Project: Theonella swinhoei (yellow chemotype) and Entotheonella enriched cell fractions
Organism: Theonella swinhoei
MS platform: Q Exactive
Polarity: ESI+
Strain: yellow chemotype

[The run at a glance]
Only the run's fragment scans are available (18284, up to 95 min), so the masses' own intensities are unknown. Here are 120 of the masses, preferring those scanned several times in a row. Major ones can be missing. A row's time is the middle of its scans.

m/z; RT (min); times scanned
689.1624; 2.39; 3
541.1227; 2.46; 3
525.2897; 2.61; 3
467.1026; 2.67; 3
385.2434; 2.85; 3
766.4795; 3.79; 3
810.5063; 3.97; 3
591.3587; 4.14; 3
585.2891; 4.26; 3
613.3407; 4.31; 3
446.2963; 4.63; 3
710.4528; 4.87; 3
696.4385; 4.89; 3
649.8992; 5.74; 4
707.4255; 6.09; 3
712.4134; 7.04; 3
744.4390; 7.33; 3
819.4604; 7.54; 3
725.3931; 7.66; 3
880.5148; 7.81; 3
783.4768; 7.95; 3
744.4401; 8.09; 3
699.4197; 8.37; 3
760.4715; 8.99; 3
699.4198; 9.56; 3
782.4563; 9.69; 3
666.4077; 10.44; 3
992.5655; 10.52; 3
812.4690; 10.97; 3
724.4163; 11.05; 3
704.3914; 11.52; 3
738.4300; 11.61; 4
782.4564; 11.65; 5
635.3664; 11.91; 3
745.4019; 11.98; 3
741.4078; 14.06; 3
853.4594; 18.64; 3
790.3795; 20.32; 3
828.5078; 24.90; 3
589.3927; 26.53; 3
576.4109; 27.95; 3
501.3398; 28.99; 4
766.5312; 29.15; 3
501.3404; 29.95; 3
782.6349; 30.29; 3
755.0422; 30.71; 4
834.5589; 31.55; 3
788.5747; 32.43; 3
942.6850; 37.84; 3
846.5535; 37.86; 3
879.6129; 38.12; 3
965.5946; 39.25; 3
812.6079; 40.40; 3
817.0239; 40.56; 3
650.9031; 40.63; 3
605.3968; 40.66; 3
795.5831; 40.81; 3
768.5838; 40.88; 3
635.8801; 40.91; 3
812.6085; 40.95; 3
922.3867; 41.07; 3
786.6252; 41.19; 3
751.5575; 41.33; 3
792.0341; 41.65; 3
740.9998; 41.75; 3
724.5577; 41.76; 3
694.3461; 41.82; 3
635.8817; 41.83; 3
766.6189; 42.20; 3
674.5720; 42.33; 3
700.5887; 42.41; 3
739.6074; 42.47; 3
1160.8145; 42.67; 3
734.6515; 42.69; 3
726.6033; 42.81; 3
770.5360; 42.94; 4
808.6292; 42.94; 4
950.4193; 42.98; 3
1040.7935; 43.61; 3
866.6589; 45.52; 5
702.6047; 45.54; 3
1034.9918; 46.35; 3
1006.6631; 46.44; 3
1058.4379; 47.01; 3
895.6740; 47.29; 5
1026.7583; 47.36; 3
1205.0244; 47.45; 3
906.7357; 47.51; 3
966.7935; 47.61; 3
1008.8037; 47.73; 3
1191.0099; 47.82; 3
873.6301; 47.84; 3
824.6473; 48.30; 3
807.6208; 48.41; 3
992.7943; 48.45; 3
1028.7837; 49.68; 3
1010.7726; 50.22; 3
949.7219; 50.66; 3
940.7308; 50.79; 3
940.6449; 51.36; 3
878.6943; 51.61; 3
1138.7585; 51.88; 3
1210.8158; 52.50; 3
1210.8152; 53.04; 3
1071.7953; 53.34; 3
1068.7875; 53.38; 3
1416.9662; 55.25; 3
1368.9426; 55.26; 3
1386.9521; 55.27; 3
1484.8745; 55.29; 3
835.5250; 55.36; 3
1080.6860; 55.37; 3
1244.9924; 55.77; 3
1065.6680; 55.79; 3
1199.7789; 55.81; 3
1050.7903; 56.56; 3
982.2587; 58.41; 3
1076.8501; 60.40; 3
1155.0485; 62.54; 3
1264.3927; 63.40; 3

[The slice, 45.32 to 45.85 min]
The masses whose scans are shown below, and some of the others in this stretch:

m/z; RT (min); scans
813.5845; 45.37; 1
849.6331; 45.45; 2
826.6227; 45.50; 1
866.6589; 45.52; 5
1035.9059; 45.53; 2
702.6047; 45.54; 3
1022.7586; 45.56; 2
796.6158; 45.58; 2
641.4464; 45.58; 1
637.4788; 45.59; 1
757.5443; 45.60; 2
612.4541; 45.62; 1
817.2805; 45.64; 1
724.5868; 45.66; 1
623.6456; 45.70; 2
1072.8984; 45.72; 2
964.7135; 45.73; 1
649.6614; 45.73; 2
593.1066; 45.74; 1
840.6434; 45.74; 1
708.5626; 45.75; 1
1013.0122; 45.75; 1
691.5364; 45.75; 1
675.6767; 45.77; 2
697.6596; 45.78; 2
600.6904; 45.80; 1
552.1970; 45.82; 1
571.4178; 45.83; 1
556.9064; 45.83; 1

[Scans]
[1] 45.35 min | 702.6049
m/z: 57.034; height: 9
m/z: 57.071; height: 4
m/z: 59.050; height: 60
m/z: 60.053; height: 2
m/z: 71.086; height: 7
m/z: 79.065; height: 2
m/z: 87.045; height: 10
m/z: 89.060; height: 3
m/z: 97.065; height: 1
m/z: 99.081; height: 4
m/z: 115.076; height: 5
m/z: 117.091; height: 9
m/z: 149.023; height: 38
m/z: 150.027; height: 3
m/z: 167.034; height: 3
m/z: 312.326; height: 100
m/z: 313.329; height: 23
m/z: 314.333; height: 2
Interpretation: By mass alone: 87.045 C4H7O2+, 71.086 C5H11+, 59.050 C3H7O+, 57.034 C3H5O+. No formula scored well. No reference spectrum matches.

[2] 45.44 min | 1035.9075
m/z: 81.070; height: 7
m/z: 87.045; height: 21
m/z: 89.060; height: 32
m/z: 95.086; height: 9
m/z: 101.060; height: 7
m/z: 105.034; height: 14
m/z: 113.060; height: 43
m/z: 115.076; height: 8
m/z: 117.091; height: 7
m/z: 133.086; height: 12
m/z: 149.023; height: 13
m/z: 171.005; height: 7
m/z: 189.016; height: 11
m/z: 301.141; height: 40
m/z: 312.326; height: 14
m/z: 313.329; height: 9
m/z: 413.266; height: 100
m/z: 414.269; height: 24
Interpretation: By mass alone: 89.060 C4H9O2+, 87.045 C4H7O2+. Commonly read as 89.060 (polyethylene glycol unit), though other structures fit. No formula scored well. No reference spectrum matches.

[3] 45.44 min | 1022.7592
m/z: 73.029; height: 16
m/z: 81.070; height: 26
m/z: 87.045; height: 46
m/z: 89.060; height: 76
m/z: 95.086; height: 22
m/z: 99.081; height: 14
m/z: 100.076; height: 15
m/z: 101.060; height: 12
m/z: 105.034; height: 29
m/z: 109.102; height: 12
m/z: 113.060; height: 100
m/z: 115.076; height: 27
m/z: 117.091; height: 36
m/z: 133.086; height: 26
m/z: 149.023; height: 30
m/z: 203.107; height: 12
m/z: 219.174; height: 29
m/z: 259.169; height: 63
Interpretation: By mass alone: 89.060 C4H9O2+, 87.045 C4H7O2+, 73.029 C3H5O2+. Commonly read as 89.060 (polyethylene glycol unit), though other structures fit. No formula scored well. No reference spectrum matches.

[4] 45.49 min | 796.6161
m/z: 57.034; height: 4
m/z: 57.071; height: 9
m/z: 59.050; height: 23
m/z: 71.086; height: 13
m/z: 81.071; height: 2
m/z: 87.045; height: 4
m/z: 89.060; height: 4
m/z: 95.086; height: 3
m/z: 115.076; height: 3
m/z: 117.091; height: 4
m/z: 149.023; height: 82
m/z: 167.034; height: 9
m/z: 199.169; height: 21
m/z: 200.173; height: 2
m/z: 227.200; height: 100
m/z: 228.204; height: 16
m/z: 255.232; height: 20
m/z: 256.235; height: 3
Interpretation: Likely formula C42H82O12 ([M+NH4]+, ion C42H86NO12+). This scan alone may not settle the call.
Peak assignments:
  255.232 C16H31O2+
  227.200 C14H27O2+
  199.169 C12H23O2+
  167.034 C8H7O4+
  87.045 C4H7O2+
  71.086 C5H11+
  59.050 C3H7O+
  57.071 C4H9+
  57.034 C3H5O+
Ranked candidates for C42H82O12 [M+NH4]+:
  CCCCCCCCCCCC(=O)OCCOCCOCCOCCOCCOCCOCCOCCOCCOC(=O)CCCCCCCCCCC, p=0.41
  something else, p=0.59

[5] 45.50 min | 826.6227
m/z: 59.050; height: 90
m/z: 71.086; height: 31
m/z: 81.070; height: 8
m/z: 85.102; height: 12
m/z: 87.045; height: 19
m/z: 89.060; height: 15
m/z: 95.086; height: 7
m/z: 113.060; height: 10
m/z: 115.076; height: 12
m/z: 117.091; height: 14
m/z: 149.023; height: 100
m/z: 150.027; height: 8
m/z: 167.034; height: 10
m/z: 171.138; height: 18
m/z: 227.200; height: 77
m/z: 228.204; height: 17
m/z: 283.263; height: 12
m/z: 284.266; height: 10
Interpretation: By mass alone: 89.060 C4H9O2+, 87.045 C4H7O2+, 85.102 C6H13+, 81.070 C6H9+, 71.086 C5H11+, 59.050 C3H7O+. Commonly read as 89.060 (polyethylene glycol unit), though other structures fit. No formula scored well. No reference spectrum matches.

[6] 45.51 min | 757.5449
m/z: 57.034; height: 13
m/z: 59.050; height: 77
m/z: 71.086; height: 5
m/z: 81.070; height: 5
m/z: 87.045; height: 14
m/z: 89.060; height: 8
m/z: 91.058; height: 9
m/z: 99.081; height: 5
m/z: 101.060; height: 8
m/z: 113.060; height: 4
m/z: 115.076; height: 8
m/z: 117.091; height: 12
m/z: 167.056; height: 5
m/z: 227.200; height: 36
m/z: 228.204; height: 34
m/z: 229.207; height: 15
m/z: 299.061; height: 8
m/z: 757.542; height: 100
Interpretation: By mass alone: 89.060 C4H9O2+, 87.045 C4H7O2+, 71.086 C5H11+, 59.050 C3H7O+, 57.034 C3H5O+. No formula scored well. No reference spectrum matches.

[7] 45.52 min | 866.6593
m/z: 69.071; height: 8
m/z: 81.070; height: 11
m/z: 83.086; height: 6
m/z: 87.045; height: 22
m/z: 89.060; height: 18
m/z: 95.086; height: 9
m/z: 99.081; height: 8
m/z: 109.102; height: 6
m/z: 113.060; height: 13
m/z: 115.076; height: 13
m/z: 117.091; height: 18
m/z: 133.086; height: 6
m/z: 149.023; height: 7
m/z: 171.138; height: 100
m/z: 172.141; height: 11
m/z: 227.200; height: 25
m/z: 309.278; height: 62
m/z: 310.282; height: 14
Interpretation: Ion formula probably C48H94NNaO8P+. The call may need more than this one scan.
Peak assignments:
  227.200 C14H27O2+
  171.138 C10H19O2+
  117.091 C6H13O2+
  115.076 C6H11O2+
  113.060 C6H9O2+
  109.102 C8H13+
  99.081 C6H11O+
  95.086 C7H11+
  87.045 C4H7O2+
  83.086 C6H11+
  81.070 C6H9+
  69.071 C5H9+

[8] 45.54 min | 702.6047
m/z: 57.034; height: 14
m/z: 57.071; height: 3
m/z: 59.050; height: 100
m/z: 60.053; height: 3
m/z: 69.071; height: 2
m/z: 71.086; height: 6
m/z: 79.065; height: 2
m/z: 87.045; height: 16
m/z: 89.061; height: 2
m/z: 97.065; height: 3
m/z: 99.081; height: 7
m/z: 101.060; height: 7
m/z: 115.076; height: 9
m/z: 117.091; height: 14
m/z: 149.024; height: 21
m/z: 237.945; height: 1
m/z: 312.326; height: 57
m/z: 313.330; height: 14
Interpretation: By mass alone: 87.045 C4H7O2+, 71.086 C5H11+, 59.050 C3H7O+, 57.034 C3H5O+. Tentative formulas, best first: C44H80NO5+, score 0.39. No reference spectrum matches.

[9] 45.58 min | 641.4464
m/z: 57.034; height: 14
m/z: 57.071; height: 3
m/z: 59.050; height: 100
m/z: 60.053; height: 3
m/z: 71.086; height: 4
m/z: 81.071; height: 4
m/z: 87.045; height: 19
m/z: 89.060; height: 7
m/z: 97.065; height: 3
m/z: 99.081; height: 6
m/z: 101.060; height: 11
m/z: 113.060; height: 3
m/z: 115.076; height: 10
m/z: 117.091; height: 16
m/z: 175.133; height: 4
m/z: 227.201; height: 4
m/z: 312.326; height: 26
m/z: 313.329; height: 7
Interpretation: Ion formula probably C39H61O7+.
Peak assignments:
  117.091 C6H13O2+
  115.076 C6H11O2+
  101.060 C5H9O2+
  99.081 C6H11O+
  87.045 C4H7O2+
  59.050 C3H7O+
  57.034 C3H5O+

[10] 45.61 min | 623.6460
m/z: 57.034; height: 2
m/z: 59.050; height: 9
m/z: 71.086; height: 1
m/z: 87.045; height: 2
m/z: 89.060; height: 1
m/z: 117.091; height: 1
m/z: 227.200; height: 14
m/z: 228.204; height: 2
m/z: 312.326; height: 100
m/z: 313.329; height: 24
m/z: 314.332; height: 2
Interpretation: Ion formula probably C40H83N2O2+.
Peak assignments:
  312.326 C20H42NO+
  227.200 C14H27O2+
  59.050 C3H7O+

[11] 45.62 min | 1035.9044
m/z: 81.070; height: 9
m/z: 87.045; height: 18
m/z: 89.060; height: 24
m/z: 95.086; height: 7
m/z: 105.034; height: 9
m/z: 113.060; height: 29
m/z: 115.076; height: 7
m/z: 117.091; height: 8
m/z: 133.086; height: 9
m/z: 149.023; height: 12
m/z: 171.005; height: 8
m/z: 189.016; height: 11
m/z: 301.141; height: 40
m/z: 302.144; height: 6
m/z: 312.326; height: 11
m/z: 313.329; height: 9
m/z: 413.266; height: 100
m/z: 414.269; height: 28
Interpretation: By mass alone: 89.060 C4H9O2+, 87.045 C4H7O2+, 81.070 C6H9+. Commonly read as 89.060 (polyethylene glycol unit), though other structures fit. No formula scored well. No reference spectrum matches.

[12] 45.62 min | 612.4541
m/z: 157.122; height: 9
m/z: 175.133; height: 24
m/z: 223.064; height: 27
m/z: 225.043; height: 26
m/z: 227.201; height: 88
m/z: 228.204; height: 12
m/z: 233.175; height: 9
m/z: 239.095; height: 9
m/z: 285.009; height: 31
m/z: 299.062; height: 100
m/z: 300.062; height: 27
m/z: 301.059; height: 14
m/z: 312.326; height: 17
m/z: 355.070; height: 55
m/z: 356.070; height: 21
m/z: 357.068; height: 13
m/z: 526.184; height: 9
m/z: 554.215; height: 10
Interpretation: Reads as siloxane background ion.

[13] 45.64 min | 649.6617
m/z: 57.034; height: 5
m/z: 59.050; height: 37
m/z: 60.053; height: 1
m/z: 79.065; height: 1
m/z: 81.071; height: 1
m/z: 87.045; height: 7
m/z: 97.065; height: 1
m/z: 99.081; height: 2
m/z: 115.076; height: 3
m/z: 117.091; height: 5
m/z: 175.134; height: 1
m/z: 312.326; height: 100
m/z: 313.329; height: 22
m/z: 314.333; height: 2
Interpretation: By mass alone: 87.045 C4H7O2+, 59.050 C3H7O+, 57.034 C3H5O+. Tentative formulas, best first: C42H85N2O2+, score 0.22. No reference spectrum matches.

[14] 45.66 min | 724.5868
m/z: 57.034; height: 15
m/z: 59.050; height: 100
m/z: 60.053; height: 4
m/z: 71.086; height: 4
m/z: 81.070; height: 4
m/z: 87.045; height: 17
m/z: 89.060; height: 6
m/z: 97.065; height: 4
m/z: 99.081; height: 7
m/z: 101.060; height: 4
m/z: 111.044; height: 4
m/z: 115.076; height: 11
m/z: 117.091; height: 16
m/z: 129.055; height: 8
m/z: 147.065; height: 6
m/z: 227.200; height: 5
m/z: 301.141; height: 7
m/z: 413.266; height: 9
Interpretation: By mass alone: 89.060 C4H9O2+, 87.045 C4H7O2+, 59.050 C3H7O+, 57.034 C3H5O+. Tentative formulas, best first: C39H83NO8P+, score 0.14; C46H78NO5+, score 0.14. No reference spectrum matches.

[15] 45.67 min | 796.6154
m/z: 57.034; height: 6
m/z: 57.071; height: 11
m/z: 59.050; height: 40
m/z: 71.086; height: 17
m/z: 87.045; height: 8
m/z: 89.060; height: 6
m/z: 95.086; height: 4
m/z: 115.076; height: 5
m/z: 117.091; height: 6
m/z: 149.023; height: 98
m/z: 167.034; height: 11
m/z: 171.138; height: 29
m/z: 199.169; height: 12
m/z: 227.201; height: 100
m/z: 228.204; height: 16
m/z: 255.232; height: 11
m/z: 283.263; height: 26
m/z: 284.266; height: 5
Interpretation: By mass alone: 89.060 C4H9O2+, 87.045 C4H7O2+, 71.086 C5H11+, 59.050 C3H7O+, 57.071 C4H9+, 57.034 C3H5O+. No formula scored well. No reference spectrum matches.

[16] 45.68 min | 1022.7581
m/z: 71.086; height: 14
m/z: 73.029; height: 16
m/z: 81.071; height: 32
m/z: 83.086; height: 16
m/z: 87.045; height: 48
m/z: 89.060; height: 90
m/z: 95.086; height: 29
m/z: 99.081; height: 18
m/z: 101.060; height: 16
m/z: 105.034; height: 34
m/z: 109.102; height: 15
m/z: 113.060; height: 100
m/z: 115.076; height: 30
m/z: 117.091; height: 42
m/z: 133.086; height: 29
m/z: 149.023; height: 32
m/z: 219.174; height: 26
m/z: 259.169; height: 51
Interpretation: Ion formula probably C51H108NO18+. The call may need more than this one scan.
Peak assignments:
  259.169 C17H23O2+
  219.174 C15H23O+
  117.091 C6H13O2+
  115.076 C6H11O2+
  113.060 C6H9O2+
  109.102 C8H13+
  105.034 C7H5O+
  101.060 C5H9O2+
  99.081 C6H11O+
  95.086 C7H11+
  89.060 C4H9O2+
  87.045 C4H7O2+
  83.086 C6H11+
  81.071 C6H9+
  73.029 C3H5O2+
  71.086 C5H11+

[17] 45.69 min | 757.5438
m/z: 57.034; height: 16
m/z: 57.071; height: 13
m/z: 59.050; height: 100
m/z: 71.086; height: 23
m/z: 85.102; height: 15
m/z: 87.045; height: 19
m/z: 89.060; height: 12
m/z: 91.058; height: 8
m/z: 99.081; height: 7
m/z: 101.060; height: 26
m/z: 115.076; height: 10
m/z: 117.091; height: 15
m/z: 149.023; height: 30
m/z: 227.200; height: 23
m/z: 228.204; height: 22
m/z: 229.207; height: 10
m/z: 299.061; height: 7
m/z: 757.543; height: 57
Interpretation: By mass alone: 89.060 C4H9O2+, 87.045 C4H7O2+, 85.102 C6H13+, 71.086 C5H11+, 59.050 C3H7O+, 57.071 C4H9+, 57.034 C3H5O+. No formula scored well. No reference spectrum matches.

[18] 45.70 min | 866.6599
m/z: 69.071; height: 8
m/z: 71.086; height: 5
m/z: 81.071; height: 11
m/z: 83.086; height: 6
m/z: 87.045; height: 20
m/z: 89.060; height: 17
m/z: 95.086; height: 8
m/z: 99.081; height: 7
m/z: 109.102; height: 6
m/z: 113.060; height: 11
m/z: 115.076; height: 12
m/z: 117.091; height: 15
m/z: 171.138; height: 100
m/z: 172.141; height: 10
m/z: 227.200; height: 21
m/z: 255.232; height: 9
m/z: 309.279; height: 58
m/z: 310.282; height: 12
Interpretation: By mass alone: 89.060 C4H9O2+, 87.045 C4H7O2+, 83.086 C6H11+, 81.071 C6H9+, 71.086 C5H11+, 69.071 C5H9+. Commonly read as 89.060 (polyethylene glycol unit), though other structures fit. No formula scored well. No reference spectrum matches.

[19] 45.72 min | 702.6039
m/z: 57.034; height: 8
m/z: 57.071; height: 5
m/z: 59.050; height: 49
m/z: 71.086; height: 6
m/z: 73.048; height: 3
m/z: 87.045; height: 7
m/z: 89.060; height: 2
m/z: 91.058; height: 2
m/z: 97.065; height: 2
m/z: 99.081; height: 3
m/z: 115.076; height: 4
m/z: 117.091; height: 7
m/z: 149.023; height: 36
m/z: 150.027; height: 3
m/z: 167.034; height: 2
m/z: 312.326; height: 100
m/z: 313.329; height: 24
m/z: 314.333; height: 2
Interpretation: By mass alone: 87.045 C4H7O2+, 71.086 C5H11+, 59.050 C3H7O+, 57.034 C3H5O+. No formula scored well. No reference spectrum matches.

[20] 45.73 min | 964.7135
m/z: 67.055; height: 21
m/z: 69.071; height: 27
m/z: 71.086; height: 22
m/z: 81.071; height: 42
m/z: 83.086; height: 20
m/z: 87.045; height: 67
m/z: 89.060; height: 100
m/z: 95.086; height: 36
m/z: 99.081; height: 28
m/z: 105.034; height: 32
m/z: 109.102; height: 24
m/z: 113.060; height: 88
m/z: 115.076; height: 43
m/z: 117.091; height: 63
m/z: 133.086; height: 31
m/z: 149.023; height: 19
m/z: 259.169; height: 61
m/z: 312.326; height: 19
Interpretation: Ion formula probably C48H102NO17+. The call may need more than this one scan.
Peak assignments:
  312.326 C20H42NO+
  259.169 C17H23O2+
  117.091 C6H13O2+
  115.076 C6H11O2+
  113.060 C6H9O2+
  109.102 C8H13+
  105.034 C7H5O+
  99.081 C6H11O+
  95.086 C7H11+
  89.060 C4H9O2+
  87.045 C4H7O2+
  83.086 C6H11+
  81.071 C6H9+
  71.086 C5H11+
  69.071 C5H9+
  67.055 C5H7+
Ranked candidates for C48H98O17 [M+NH4]+:
  CCCCCCCCCCOCC(C)OCC(C)OCC(C)OCC(C)OCC(C)OCC(C)OCCOCCOCCOCCOCCOCCOCCOCCOCCOCCO (in silico), p=0.10
  something else, p=0.90

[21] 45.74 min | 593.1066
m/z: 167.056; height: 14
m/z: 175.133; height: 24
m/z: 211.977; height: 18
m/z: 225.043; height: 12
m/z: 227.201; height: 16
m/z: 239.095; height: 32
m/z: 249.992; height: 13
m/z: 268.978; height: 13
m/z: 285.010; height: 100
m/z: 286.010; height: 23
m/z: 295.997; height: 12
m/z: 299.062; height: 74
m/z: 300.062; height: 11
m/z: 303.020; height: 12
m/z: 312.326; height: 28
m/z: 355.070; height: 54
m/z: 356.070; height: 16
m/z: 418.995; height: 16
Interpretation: Reads as siloxane background ion.

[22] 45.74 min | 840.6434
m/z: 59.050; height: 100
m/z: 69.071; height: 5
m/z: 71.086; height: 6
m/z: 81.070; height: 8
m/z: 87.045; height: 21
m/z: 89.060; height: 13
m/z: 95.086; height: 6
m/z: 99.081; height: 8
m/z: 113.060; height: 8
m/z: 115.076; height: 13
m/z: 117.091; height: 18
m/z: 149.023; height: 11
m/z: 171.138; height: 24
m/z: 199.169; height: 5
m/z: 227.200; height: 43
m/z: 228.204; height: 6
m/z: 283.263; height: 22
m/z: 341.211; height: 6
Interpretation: Ion formula probably C44H90NO13+.
Peak assignments:
  341.211 C22H29O3+
  283.263 C18H35O2+
  227.200 C14H27O2+
  199.169 C12H23O2+
  171.138 C10H19O2+
  117.091 C6H13O2+
  115.076 C6H11O2+
  113.060 C6H9O2+
  99.081 C6H11O+
  95.086 C7H11+
  87.045 C4H7O2+
  81.070 C6H9+
  71.086 C5H11+
  69.071 C5H9+
  59.050 C3H7O+
Ranked candidates for C44H86O13 [M+NH4]+:
  CCCCCCCCCCCC(=O)OCCOCCOCCOCCOCCOCCOCCOCCOCCOCCOC(=O)CCCCCCCCCCC, p=0.29
  something else, p=0.71

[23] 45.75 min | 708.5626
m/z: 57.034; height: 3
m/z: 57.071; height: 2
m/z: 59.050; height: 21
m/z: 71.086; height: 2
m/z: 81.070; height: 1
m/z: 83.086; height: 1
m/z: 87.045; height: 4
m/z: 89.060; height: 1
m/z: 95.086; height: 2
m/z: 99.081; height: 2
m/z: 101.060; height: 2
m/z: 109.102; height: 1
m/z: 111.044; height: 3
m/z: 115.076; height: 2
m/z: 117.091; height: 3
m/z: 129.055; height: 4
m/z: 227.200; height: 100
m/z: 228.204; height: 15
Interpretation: Ion formula probably C38H78NO10+.
Peak assignments:
  227.200 C14H27O2+
  129.055 C6H9O3+
  59.050 C3H7O+

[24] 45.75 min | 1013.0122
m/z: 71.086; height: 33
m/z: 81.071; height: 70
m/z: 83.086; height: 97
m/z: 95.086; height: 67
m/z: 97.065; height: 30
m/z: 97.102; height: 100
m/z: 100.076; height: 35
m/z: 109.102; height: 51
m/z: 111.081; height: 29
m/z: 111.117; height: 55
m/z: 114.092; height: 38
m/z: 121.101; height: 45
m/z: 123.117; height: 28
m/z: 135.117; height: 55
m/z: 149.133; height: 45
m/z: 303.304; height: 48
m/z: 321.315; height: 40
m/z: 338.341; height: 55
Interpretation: By mass alone: 111.117 C8H15+, 97.102 C7H13+, 83.086 C6H11+, 81.071 C6H9+, 71.086 C5H11+. No formula scored well. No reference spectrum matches.

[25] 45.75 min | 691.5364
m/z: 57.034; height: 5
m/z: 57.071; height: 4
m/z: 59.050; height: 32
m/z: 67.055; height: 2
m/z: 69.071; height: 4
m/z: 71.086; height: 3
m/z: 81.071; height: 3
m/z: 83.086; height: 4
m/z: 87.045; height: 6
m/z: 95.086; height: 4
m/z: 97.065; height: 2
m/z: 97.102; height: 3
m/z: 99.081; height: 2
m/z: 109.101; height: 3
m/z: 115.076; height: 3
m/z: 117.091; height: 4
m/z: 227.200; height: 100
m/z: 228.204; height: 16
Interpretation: By mass alone: 87.045 C4H7O2+, 59.050 C3H7O+, 57.034 C3H5O+. Tentative formulas, best first: C38H75O10+, score 0.12. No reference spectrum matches.

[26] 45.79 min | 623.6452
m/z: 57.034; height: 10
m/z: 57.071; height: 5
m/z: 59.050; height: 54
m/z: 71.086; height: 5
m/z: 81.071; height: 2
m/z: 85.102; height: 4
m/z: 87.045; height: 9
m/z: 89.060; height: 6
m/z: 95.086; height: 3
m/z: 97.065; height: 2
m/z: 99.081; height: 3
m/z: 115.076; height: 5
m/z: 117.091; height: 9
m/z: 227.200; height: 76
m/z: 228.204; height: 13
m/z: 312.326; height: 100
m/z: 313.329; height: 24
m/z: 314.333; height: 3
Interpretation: Ion formula probably C40H83N2O2+.
Peak assignments:
  312.326 C20H42NO+
  227.200 C14H27O2+
  117.091 C6H13O2+
  115.076 C6H11O2+
  87.045 C4H7O2+
  85.102 C6H13+
  71.086 C5H11+
  59.050 C3H7O+
  57.071 C4H9+
  57.034 C3H5O+

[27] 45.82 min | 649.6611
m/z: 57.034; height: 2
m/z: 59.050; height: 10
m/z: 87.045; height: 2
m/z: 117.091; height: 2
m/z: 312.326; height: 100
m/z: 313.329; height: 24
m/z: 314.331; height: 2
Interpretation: By mass alone: 59.050 C3H7O+. Tentative formulas, best first: C42H85N2O2+, score 0.18. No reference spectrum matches.

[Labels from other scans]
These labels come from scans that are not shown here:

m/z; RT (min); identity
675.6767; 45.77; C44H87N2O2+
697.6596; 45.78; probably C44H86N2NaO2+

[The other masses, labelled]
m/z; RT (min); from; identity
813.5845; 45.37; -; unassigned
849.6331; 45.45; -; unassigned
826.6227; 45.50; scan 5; unassigned
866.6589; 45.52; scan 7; tentatively C48H94NNaO8P+
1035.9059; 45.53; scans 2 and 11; unassigned
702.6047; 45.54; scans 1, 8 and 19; unassigned
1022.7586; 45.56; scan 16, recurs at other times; tentatively C51H108NO18+ (perhaps background, or a peak's tail)
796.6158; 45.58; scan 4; probably C42H82O12 [M+NH4]+
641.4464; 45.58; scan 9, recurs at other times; tentatively C39H61O7+ (perhaps background, or a peak's tail)
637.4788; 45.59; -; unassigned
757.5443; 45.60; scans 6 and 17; unassigned
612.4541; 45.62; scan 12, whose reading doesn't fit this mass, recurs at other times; unassigned (perhaps background, or a peak's tail)
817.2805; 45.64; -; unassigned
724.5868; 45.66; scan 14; unassigned
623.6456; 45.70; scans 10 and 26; tentatively C40H83N2O2+
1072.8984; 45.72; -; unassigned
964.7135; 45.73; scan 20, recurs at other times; tentatively C48H102NO17+ (perhaps background, or a peak's tail)
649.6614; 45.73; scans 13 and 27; unassigned
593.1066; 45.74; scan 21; probably a siloxane background ion
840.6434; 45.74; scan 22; tentatively C44H90NO13+
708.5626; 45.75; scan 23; tentatively C38H78NO10+
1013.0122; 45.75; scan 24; unassigned
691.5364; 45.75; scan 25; unassigned
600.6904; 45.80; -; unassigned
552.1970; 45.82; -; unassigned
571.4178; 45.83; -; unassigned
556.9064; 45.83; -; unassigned